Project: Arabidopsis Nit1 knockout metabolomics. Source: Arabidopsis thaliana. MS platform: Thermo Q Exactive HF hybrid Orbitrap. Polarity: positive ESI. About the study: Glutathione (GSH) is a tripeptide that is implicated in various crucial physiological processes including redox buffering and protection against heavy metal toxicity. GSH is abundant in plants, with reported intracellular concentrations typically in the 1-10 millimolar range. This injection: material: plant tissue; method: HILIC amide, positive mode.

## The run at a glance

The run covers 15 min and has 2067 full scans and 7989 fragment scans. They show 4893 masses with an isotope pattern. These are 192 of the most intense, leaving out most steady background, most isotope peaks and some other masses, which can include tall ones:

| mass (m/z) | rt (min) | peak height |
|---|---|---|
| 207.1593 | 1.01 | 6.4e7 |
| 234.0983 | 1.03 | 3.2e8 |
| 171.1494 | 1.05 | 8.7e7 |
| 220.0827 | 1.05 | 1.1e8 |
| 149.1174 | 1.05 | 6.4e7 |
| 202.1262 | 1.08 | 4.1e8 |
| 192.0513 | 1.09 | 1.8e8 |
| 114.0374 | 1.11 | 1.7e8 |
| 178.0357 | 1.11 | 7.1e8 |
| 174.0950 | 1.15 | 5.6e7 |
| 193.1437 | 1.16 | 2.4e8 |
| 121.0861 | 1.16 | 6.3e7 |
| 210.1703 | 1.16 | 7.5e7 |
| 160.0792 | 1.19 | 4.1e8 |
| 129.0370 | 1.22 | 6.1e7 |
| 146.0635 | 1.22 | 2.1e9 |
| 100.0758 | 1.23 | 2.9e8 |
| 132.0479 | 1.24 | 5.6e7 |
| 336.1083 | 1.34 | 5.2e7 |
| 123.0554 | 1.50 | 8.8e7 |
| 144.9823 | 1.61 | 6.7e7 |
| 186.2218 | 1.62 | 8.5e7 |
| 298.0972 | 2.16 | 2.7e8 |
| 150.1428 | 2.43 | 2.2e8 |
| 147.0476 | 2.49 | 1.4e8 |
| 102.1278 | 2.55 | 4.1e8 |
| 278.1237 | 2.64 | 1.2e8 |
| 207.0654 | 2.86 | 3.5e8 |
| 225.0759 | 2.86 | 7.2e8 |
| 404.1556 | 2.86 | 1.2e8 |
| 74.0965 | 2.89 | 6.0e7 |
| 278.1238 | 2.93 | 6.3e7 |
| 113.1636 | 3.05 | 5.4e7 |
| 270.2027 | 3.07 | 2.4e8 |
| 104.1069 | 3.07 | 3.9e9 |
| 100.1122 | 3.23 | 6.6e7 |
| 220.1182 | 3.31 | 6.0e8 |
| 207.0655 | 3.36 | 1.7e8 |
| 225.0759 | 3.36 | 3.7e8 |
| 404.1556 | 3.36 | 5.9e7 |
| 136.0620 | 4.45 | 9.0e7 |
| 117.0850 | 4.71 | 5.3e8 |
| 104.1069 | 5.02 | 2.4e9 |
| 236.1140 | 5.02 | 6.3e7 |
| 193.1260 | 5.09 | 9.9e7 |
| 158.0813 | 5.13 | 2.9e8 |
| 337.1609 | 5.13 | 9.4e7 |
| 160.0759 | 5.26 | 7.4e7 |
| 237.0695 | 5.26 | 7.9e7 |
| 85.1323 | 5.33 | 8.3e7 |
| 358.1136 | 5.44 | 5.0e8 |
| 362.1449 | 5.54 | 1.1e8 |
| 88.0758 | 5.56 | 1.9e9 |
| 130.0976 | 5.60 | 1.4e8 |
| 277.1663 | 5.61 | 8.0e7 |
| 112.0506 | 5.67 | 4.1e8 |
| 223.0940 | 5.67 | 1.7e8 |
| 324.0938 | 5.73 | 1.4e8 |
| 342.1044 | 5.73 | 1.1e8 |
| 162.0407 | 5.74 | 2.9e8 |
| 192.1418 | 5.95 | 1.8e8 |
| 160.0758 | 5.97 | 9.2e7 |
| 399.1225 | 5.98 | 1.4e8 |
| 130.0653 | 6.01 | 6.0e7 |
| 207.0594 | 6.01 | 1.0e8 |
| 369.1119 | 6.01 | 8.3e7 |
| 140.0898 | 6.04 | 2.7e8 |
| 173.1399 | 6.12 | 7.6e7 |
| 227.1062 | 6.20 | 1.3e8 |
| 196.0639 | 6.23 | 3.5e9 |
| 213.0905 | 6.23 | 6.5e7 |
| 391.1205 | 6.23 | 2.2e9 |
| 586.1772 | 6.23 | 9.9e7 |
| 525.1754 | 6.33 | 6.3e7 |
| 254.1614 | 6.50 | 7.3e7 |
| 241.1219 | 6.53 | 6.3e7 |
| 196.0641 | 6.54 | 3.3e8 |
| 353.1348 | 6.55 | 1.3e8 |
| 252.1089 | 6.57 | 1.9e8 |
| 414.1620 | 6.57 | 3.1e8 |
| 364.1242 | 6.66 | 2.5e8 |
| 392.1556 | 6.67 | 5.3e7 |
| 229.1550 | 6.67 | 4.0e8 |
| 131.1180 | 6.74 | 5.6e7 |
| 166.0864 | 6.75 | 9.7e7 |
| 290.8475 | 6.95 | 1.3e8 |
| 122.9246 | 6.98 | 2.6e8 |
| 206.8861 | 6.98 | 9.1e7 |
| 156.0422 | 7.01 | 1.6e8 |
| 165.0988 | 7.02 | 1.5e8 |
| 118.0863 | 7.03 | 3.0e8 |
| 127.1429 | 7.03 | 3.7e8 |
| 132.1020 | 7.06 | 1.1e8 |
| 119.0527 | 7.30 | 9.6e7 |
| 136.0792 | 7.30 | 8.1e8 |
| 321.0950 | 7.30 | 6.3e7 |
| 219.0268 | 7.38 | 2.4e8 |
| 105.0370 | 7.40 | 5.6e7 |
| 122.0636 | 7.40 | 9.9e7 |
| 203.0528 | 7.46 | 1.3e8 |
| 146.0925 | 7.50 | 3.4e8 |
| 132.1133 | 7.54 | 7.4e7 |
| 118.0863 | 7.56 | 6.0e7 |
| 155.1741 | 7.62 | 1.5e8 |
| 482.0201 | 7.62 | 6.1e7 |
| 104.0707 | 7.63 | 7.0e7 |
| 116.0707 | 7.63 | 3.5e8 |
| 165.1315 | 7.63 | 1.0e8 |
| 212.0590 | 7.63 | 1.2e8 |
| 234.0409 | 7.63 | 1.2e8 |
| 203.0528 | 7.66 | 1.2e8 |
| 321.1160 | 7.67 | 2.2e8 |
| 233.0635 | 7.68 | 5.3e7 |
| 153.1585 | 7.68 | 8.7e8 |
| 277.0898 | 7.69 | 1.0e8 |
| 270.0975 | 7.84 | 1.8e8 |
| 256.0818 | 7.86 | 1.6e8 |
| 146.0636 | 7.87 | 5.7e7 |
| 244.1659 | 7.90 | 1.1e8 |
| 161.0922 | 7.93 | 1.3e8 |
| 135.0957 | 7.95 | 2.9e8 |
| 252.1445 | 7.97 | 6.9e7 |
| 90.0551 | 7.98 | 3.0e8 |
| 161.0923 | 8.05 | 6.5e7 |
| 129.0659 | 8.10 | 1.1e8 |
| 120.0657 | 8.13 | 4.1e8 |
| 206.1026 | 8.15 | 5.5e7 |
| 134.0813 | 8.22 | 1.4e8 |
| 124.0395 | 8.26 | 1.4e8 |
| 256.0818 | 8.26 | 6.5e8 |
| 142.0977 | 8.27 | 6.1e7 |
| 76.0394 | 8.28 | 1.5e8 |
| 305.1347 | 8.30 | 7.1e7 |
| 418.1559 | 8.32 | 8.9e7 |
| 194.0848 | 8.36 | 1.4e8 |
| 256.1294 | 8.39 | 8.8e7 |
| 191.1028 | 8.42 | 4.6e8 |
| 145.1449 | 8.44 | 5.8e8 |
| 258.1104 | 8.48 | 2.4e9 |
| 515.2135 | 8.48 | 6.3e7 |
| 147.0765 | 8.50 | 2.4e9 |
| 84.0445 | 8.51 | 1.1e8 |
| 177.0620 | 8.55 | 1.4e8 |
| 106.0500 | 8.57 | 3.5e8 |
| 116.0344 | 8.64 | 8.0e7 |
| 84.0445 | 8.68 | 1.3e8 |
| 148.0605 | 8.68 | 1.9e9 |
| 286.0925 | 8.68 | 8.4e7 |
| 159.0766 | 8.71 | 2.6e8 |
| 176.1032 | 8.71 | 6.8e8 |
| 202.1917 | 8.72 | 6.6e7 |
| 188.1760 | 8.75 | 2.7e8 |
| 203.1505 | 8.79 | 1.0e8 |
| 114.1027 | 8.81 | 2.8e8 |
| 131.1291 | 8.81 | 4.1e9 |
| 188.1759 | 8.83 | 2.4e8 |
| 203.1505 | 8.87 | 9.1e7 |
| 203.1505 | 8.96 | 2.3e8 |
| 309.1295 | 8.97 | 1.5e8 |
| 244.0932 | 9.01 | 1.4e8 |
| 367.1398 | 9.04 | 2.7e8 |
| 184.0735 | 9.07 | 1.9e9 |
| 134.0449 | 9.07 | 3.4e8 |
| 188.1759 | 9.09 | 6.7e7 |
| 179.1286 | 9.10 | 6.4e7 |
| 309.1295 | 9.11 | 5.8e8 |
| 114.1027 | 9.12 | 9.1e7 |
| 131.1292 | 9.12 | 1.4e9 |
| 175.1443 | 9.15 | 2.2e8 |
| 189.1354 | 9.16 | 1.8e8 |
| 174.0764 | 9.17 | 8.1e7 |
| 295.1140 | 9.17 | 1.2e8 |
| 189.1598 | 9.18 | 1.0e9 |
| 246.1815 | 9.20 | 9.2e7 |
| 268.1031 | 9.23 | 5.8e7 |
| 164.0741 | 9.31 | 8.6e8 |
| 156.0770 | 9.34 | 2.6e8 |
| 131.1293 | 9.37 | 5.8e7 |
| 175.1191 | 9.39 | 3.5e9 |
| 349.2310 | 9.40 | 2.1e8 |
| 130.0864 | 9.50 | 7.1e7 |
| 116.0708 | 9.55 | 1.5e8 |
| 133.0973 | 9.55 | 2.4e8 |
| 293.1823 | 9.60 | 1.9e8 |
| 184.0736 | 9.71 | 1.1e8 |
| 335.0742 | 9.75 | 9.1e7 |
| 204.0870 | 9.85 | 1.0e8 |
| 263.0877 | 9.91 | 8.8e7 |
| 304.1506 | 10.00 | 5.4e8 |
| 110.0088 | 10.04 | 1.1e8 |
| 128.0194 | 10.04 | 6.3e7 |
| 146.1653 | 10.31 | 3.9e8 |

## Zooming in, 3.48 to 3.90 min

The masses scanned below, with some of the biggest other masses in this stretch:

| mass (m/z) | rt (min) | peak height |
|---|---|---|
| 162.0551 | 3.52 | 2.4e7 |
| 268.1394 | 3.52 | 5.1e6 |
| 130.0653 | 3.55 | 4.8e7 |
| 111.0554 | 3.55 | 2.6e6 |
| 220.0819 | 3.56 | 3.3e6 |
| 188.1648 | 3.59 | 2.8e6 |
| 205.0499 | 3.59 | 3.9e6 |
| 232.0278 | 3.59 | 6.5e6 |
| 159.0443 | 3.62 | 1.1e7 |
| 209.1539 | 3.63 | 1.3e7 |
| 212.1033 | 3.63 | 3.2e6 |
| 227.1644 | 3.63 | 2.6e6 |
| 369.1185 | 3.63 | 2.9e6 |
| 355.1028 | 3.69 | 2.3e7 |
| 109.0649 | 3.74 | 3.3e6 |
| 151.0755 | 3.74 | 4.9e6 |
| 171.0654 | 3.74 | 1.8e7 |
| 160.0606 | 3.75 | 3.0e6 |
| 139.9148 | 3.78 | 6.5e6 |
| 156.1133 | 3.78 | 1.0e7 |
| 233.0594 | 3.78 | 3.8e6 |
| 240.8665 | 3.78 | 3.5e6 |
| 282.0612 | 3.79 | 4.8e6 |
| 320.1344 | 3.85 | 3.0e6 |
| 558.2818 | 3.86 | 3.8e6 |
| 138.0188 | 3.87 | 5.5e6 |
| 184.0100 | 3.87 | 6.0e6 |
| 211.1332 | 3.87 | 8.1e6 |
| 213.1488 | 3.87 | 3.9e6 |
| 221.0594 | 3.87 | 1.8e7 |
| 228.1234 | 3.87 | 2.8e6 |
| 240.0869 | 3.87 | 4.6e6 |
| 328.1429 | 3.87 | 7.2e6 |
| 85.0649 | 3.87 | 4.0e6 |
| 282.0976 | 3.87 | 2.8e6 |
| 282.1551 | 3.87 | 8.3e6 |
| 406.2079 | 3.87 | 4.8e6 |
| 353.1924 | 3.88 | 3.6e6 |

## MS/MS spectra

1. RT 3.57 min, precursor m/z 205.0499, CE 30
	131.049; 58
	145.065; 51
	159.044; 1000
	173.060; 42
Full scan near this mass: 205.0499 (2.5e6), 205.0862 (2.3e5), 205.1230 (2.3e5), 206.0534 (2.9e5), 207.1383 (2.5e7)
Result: Tentatively 2-(2-oxochromen-8-yl)acetic acid, O=C(O)Cc1cccc2ccc(=O)oc12 (C11H8O4, [M+H]+).
Candidates for C11H8O4 [M+H]+, with the chance of each: 0.56 2-(2-oxochromen-8-yl)acetic acid, O=C(O)Cc1cccc2ccc(=O)oc12 | 0.04 2-(1-oxoisochromen-3-yl)acetic acid, O=C(O)Cc1cc2ccccc2c(=O)o1 | 0.04 2-(2-oxochromen-3-yl)acetic acid, O=C(O)Cc1cc2ccccc2oc1=O | 0.36 something else
Assigned peaks: m/z 159.044 C10H7O2+ | m/z 131.049 C9H7O+

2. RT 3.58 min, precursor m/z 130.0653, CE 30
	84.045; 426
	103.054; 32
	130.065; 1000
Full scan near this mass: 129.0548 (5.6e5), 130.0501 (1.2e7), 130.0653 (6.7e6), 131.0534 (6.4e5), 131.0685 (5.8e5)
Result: Tentative composition C9H8N+. This scan alone may not settle the call. The spectrum may be mixed.

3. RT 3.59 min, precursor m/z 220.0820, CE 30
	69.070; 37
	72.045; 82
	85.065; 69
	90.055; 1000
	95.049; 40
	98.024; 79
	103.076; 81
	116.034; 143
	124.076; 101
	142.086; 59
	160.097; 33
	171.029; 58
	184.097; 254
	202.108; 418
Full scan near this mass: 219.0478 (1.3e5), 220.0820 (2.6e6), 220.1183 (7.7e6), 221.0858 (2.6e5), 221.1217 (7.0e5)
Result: Ion formula C8H14NO6+; adduct and structure open.
Assigned peaks: m/z 171.029 C7H7O5+ | m/z 103.076 C5H11O2+ | m/z 85.065 C5H9O+

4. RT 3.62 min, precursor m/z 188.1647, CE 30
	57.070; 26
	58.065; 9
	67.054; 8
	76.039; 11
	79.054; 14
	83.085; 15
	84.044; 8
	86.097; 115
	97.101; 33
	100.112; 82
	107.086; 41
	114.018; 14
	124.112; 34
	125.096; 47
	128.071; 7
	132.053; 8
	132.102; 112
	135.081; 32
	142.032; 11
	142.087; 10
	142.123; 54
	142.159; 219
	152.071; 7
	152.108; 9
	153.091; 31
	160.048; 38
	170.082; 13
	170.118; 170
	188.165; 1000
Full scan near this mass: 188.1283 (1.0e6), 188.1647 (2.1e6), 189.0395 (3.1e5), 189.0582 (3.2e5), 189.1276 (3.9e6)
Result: Ion C10H22NO2+, likely [M+H]+ of C10H21NO2; structure open. Likely class: Carboxylic acids and derivatives.
Candidates for C10H21NO2 [M+H]+, with the chance of each: 0.36 2-(dibutylamino)acetic acid, CCCCN(CCCC)CC(=O)O | 0.64 something else
Assigned peaks: m/z 188.165 C10H22NO2+ (precursor) | m/z 142.159 C9H20N+ | m/z 142.123 C8H16NO+ | m/z 132.102 C6H14NO2+ | m/z 125.096 C8H13O+ | m/z 124.112 C8H14N+ | m/z 107.086 C8H11+ | m/z 100.112 C6H14N+ | m/z 97.101 C7H13+ | m/z 86.097 C5H12N+ | m/z 83.085 C6H11+ | m/z 79.054 C6H7+ | m/z 76.039 C2H6NO2+ | m/z 58.065 C3H8N+ | m/z 57.070 C4H9+

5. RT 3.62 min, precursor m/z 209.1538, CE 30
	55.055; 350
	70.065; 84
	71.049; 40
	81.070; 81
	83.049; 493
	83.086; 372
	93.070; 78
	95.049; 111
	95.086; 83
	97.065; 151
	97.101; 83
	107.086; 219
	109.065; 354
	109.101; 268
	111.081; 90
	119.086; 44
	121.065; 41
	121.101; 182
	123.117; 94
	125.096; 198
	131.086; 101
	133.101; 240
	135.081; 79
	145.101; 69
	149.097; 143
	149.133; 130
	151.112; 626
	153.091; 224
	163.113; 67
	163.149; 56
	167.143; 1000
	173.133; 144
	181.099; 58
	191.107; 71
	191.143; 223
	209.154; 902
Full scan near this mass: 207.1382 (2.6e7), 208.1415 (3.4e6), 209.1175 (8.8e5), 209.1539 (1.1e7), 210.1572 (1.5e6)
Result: Ion formula C13H21O2+; adduct and structure open.
Assigned peaks: m/z 209.154 C13H21O2+ (precursor) | m/z 191.143 C13H19O+ | m/z 173.133 C13H17+ | m/z 167.143 C11H19O+ | m/z 163.149 C12H19+ | m/z 163.113 C11H15O+ | m/z 153.091 C9H13O2+ | m/z 151.112 C10H15O+ | m/z 149.133 C11H17+ | m/z 149.097 C10H13O+ | m/z 145.101 C11H13+ | m/z 135.081 C9H11O+ | m/z 133.101 C10H13+ | m/z 131.086 C10H11+ | m/z 125.096 C8H13O+ | m/z 123.117 C9H15+ | m/z 121.101 C9H13+ | m/z 121.065 C8H9O+ | m/z 119.086 C9H11+ | m/z 111.081 C7H11O+ | m/z 109.101 C8H13+ | m/z 109.065 C7H9O+ | m/z 107.086 C8H11+ | m/z 97.101 C7H13+ | m/z 97.065 C6H9O+ | m/z 95.086 C7H11+ | m/z 95.049 C6H7O+ | m/z 93.070 C7H9+ | m/z 83.086 C6H11+ | m/z 83.049 C5H7O+ | m/z 81.070 C6H9+ | m/z 71.049 C4H7O+ | m/z 55.055 C4H7+

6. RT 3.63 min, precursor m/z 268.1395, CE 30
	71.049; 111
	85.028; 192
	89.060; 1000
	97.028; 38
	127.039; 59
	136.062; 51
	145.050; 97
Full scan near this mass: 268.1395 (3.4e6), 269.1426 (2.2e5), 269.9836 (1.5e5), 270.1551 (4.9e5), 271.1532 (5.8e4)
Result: Ion C10H22NO7+, likely [M+NH4]+ of C10H18O7; structure open.
Candidates for C10H18O7 [M+NH4]+, with the chance of each: 0.05 CC(=O)CCOC1OC(CO)C(O)C(O)C1O (in silico) | 0.04 3,4-epoxybutyl-alpha-glucopyranoside, OCC1OC(OCCC2CO2)C(O)C(O)C1O | 0.03 CC(=O)C(C)OC1OC(CO)C(O)C(O)C1O (in silico) | 0.88 something else
Assigned peaks: m/z 145.050 C6H9O4+ | m/z 127.039 C6H7O3+ | m/z 89.060 C4H9O2+ | m/z 85.028 C4H5O2+ | m/z 71.049 C4H7O+

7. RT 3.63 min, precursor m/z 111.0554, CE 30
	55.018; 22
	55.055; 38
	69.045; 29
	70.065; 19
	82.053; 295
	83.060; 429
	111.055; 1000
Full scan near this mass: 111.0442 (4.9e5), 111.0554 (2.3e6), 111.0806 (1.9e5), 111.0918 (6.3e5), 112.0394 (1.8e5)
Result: Likely Imidazole-4-acetaldehyde, O=CCc1c[nH]cn1 (C5H6N2O, [M+H]+). Likely class: Azoles.
Candidates for C5H6N2O [M+H]+, with the chance of each: 0.73 Imidazole-4-acetaldehyde, O=CCc1c[nH]cn1 | 0.27 something else
Assigned peaks: m/z 111.055 C5H7N2O+ (precursor) | m/z 83.060 C4H7N2+ | m/z 69.045 C3H5N2+ | m/z 55.055 C4H7+ | m/z 55.018 C3H3O+

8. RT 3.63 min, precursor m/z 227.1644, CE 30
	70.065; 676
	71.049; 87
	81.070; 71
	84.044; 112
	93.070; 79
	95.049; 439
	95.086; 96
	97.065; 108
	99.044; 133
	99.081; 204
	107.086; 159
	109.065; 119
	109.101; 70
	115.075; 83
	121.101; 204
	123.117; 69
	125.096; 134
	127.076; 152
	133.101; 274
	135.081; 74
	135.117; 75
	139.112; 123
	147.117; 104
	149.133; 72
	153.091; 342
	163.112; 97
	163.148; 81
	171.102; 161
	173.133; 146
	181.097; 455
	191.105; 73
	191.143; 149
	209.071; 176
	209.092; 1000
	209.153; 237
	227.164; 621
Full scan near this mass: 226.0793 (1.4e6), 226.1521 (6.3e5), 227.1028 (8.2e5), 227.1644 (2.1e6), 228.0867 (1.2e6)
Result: Precursor loses H2O to 209.153, 2 H2O to 191.143, 3 H2O to 173.133, C4H8 to 171.102. Fragments with one fitting formula: 171.102 C9H15O3+, 163.148 C12H19+, 153.091 C9H13O2+, 149.133 C11H17+, 139.112 C9H15O+, 135.117 C10H15+, 127.076 C7H11O2+, 125.096 C8H13O+, 123.117 C9H15+, 121.101 C9H13+, 115.075 C6H11O2+, 109.101 C8H13+, 109.065 C7H9O+, 107.086 C8H11+, 99.081 C6H11O+, 99.044 C5H7O2+, 97.065 C6H9O+, 95.086 C7H11+, 95.049 C6H7O+, 93.070 C7H9+, 81.070 C6H9+, 71.049 C4H7O+. No formula scored well. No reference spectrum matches.

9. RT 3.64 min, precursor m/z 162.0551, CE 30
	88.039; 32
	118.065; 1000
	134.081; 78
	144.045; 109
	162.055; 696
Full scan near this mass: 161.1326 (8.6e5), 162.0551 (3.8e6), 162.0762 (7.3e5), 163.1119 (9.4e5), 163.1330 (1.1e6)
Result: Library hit: Indole-3-carboxylic acid; C9H7NO2; [M+H]+; O=C(O)c1c[nH]c2ccccc12. (Indoles and derivatives).
Assigned peaks: m/z 162.055 C9H8NO2+ (precursor) | m/z 144.045 C9H6NO+ | m/z 118.065 C8H8N+

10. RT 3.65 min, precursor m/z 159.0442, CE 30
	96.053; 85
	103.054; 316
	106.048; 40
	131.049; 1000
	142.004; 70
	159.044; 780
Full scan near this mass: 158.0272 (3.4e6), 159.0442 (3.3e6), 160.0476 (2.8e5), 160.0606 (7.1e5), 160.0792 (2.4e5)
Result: Ion formula C10H7O2+; adduct and structure open. May be an in-source fragment.
Assigned peaks: m/z 159.044 C10H7O2+ (precursor) | m/z 131.049 C9H7O+ | m/z 103.054 C8H7+

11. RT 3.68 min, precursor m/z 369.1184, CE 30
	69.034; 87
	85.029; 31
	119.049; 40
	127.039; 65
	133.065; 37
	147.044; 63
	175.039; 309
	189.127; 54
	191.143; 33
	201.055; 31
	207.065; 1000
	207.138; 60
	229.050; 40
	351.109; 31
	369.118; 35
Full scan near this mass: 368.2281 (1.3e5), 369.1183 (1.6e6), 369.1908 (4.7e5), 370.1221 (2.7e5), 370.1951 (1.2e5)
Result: Tentatively Sinapoylhexoside, COc1cc(C=CC(=O)OC2OC(CO)C(O)C(O)C2O)cc(OC)c1O or a related isomer (C17H22O10, [M+H-H2O]+).
Candidates for C17H22O10 [M+H-H2O]+, with the chance of each: 0.28 Sinapoylhexoside, COc1cc(C=CC(=O)OC2OC(CO)C(O)C(O)C2O)cc(OC)c1O | 0.07 COc1cc(C=CC(=O)OC(C=O)C(O)C(O)C(O)CO)cc(OC)c1O | 0.03 COc1cc(C=CC(=O)OC2C(O)OC(CO)C(O)C2O)cc(OC)c1O (in silico) | 0.62 something else
Assigned peaks: m/z 369.118 C17H21O9+ (precursor) | m/z 207.138 C13H19O2+ | m/z 207.065 C11H11O4+ | m/z 189.127 C13H17O+ | m/z 175.039 C10H7O3+ | m/z 147.044 C9H7O2+ | m/z 127.039 C6H7O3+ | m/z 119.049 C8H7O+ | m/z 69.034 C4H5O+

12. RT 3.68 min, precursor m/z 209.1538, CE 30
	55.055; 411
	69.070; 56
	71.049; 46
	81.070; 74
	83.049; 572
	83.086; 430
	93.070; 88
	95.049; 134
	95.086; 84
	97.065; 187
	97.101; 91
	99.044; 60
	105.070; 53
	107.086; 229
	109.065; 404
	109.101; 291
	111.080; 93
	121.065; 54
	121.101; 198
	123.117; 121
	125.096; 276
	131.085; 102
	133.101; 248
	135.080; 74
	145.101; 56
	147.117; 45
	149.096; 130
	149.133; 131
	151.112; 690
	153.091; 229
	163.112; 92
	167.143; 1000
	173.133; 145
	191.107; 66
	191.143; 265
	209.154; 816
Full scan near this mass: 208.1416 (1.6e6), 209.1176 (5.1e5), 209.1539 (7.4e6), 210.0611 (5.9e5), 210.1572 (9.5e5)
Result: Ion formula C13H21O2+; adduct and structure open.
Assigned peaks: m/z 209.154 C13H21O2+ (precursor) | m/z 191.143 C13H19O+ | m/z 173.133 C13H17+ | m/z 167.143 C11H19O+ | m/z 163.112 C11H15O+ | m/z 153.091 C9H13O2+ | m/z 151.112 C10H15O+ | m/z 149.133 C11H17+ | m/z 149.096 C10H13O+ | m/z 147.117 C11H15+ | m/z 145.101 C11H13+ | m/z 135.080 C9H11O+ | m/z 133.101 C10H13+ | m/z 131.085 C10H11+ | m/z 125.096 C8H13O+ | m/z 123.117 C9H15+ | m/z 121.101 C9H13+ | m/z 121.065 C8H9O+ | m/z 111.080 C7H11O+ | m/z 109.101 C8H13+ | m/z 109.065 C7H9O+ | m/z 107.086 C8H11+ | m/z 105.070 C8H9+ | m/z 99.044 C5H7O2+ | m/z 97.101 C7H13+ | m/z 97.065 C6H9O+ | m/z 95.086 C7H11+ | m/z 95.049 C6H7O+ | m/z 93.070 C7H9+ | m/z 83.086 C6H11+ | m/z 83.049 C5H7O+ | m/z 81.070 C6H9+ | m/z 71.049 C4H7O+ | m/z 69.070 C5H9+ | m/z 55.055 C4H7+

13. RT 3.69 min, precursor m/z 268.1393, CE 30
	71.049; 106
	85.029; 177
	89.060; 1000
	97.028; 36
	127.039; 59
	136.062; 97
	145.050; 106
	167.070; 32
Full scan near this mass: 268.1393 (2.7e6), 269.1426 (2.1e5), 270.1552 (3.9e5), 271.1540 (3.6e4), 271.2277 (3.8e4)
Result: Ion formula C10H22NO7+; adduct and structure open.
Assigned peaks: m/z 145.050 C6H9O4+ | m/z 127.039 C6H7O3+ | m/z 89.060 C4H9O2+ | m/z 85.029 C4H5O2+ | m/z 71.049 C4H7O+

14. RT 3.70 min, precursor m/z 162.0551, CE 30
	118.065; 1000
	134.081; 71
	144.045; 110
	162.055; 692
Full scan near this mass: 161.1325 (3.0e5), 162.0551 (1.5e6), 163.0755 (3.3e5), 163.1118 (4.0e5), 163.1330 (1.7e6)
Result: Level 2: Indole-3-carboxylic acid | C9H7NO2 | [M+H]+ | O=C(O)c1c[nH]c2ccccc12.
Assigned peaks: m/z 162.055 C9H8NO2+ (precursor) | m/z 144.045 C9H6NO+ | m/z 118.065 C8H8N+

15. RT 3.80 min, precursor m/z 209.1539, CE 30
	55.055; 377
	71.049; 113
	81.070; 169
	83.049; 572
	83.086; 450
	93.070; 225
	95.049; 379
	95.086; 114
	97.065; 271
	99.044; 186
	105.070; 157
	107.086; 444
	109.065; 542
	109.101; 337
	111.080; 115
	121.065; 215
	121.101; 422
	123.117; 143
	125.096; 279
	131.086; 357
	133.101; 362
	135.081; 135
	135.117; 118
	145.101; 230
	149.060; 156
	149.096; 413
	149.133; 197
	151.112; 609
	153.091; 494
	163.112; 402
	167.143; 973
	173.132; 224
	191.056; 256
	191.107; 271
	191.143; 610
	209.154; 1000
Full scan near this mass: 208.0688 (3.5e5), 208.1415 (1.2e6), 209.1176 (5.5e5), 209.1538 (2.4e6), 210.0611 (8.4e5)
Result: Ion formula C13H21O2+; adduct and structure open.
Assigned peaks: m/z 209.154 C13H21O2+ (precursor) | m/z 191.143 C13H19O+ | m/z 173.132 C13H17+ | m/z 167.143 C11H19O+ | m/z 163.112 C11H15O+ | m/z 153.091 C9H13O2+ | m/z 151.112 C10H15O+ | m/z 149.133 C11H17+ | m/z 149.096 C10H13O+ | m/z 145.101 C11H13+ | m/z 135.117 C10H15+ | m/z 135.081 C9H11O+ | m/z 133.101 C10H13+ | m/z 131.086 C10H11+ | m/z 125.096 C8H13O+ | m/z 123.117 C9H15+ | m/z 121.101 C9H13+ | m/z 121.065 C8H9O+ | m/z 111.080 C7H11O+ | m/z 109.101 C8H13+ | m/z 109.065 C7H9O+ | m/z 107.086 C8H11+ | m/z 105.070 C8H9+ | m/z 99.044 C5H7O2+ | m/z 97.065 C6H9O+ | m/z 95.086 C7H11+ | m/z 95.049 C6H7O+ | m/z 93.070 C7H9+ | m/z 83.086 C6H11+ | m/z 83.049 C5H7O+ | m/z 81.070 C6H9+ | m/z 71.049 C4H7O+ | m/z 55.055 C4H7+

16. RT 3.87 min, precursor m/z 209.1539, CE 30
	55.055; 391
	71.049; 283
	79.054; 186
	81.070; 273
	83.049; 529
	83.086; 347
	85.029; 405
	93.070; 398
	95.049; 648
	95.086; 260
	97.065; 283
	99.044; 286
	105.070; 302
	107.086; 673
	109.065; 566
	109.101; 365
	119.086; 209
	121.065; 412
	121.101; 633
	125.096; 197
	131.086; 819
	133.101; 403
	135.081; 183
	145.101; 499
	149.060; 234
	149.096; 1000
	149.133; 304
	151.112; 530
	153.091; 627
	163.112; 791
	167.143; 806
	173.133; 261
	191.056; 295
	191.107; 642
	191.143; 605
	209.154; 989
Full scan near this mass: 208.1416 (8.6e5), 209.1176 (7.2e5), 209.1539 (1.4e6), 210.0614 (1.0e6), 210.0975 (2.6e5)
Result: Ion formula C13H21O2+; adduct and structure open.
Assigned peaks: m/z 209.154 C13H21O2+ (precursor) | m/z 191.143 C13H19O+ | m/z 173.133 C13H17+ | m/z 167.143 C11H19O+ | m/z 163.112 C11H15O+ | m/z 153.091 C9H13O2+ | m/z 151.112 C10H15O+ | m/z 149.133 C11H17+ | m/z 149.096 C10H13O+ | m/z 145.101 C11H13+ | m/z 135.081 C9H11O+ | m/z 133.101 C10H13+ | m/z 131.086 C10H11+ | m/z 125.096 C8H13O+ | m/z 121.101 C9H13+ | m/z 121.065 C8H9O+ | m/z 119.086 C9H11+ | m/z 109.101 C8H13+ | m/z 109.065 C7H9O+ | m/z 107.086 C8H11+ | m/z 105.070 C8H9+ | m/z 99.044 C5H7O2+ | m/z 97.065 C6H9O+ | m/z 95.086 C7H11+ | m/z 95.049 C6H7O+ | m/z 93.070 C7H9+ | m/z 85.029 C4H5O2+ | m/z 83.086 C6H11+ | m/z 83.049 C5H7O+ | m/z 81.070 C6H9+ | m/z 79.054 C6H7+ | m/z 71.049 C4H7O+ | m/z 55.055 C4H7+

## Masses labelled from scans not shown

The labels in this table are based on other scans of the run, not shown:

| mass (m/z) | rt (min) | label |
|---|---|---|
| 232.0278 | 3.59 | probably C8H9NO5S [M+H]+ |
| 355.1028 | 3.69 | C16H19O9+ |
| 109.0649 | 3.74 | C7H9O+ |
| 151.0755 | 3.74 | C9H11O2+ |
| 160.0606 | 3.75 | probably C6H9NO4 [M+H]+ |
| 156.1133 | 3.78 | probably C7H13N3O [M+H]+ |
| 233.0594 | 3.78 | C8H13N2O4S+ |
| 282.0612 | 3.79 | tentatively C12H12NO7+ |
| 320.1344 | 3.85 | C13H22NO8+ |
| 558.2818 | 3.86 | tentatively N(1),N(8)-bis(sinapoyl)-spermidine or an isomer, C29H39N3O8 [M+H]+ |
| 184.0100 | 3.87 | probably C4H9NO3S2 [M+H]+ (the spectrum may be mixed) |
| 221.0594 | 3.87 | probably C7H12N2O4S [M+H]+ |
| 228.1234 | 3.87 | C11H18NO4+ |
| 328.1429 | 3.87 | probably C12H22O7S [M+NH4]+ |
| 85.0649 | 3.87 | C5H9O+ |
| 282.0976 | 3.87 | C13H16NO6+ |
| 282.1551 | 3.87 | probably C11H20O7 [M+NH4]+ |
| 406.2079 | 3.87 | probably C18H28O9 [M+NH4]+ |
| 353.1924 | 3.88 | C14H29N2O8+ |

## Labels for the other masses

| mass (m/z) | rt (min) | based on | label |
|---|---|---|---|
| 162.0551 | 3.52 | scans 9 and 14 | putatively Indole-3-carboxylic acid, C9H7NO2 [M+H]+ |
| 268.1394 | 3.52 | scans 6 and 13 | probably C10H18O7 [M+NH4]+ |
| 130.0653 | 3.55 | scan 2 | tentatively C9H8N+ (the spectrum may be mixed) |
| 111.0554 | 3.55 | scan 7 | likely Imidazole-4-acetaldehyde, C5H6N2O [M+H]+ |
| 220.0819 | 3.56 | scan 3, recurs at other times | C8H14NO6+ (perhaps background, or a peak's tail) |
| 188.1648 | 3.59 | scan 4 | probably C10H21NO2 [M+H]+ |
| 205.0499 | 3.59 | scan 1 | tentatively 2-(2-oxochromen-8-yl)acetic acid, C11H8O4 [M+H]+ |
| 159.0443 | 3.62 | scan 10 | C10H7O2+ |
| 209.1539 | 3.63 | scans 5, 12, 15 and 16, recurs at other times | C13H21O2+ (perhaps background, or a peak's tail) |
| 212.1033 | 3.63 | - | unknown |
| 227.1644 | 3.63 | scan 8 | unknown |
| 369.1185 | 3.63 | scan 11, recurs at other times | tentatively Sinapoylhexoside or an isomer, C17H22O10 [M+H-H2O]+ (perhaps background, or a peak's tail) |
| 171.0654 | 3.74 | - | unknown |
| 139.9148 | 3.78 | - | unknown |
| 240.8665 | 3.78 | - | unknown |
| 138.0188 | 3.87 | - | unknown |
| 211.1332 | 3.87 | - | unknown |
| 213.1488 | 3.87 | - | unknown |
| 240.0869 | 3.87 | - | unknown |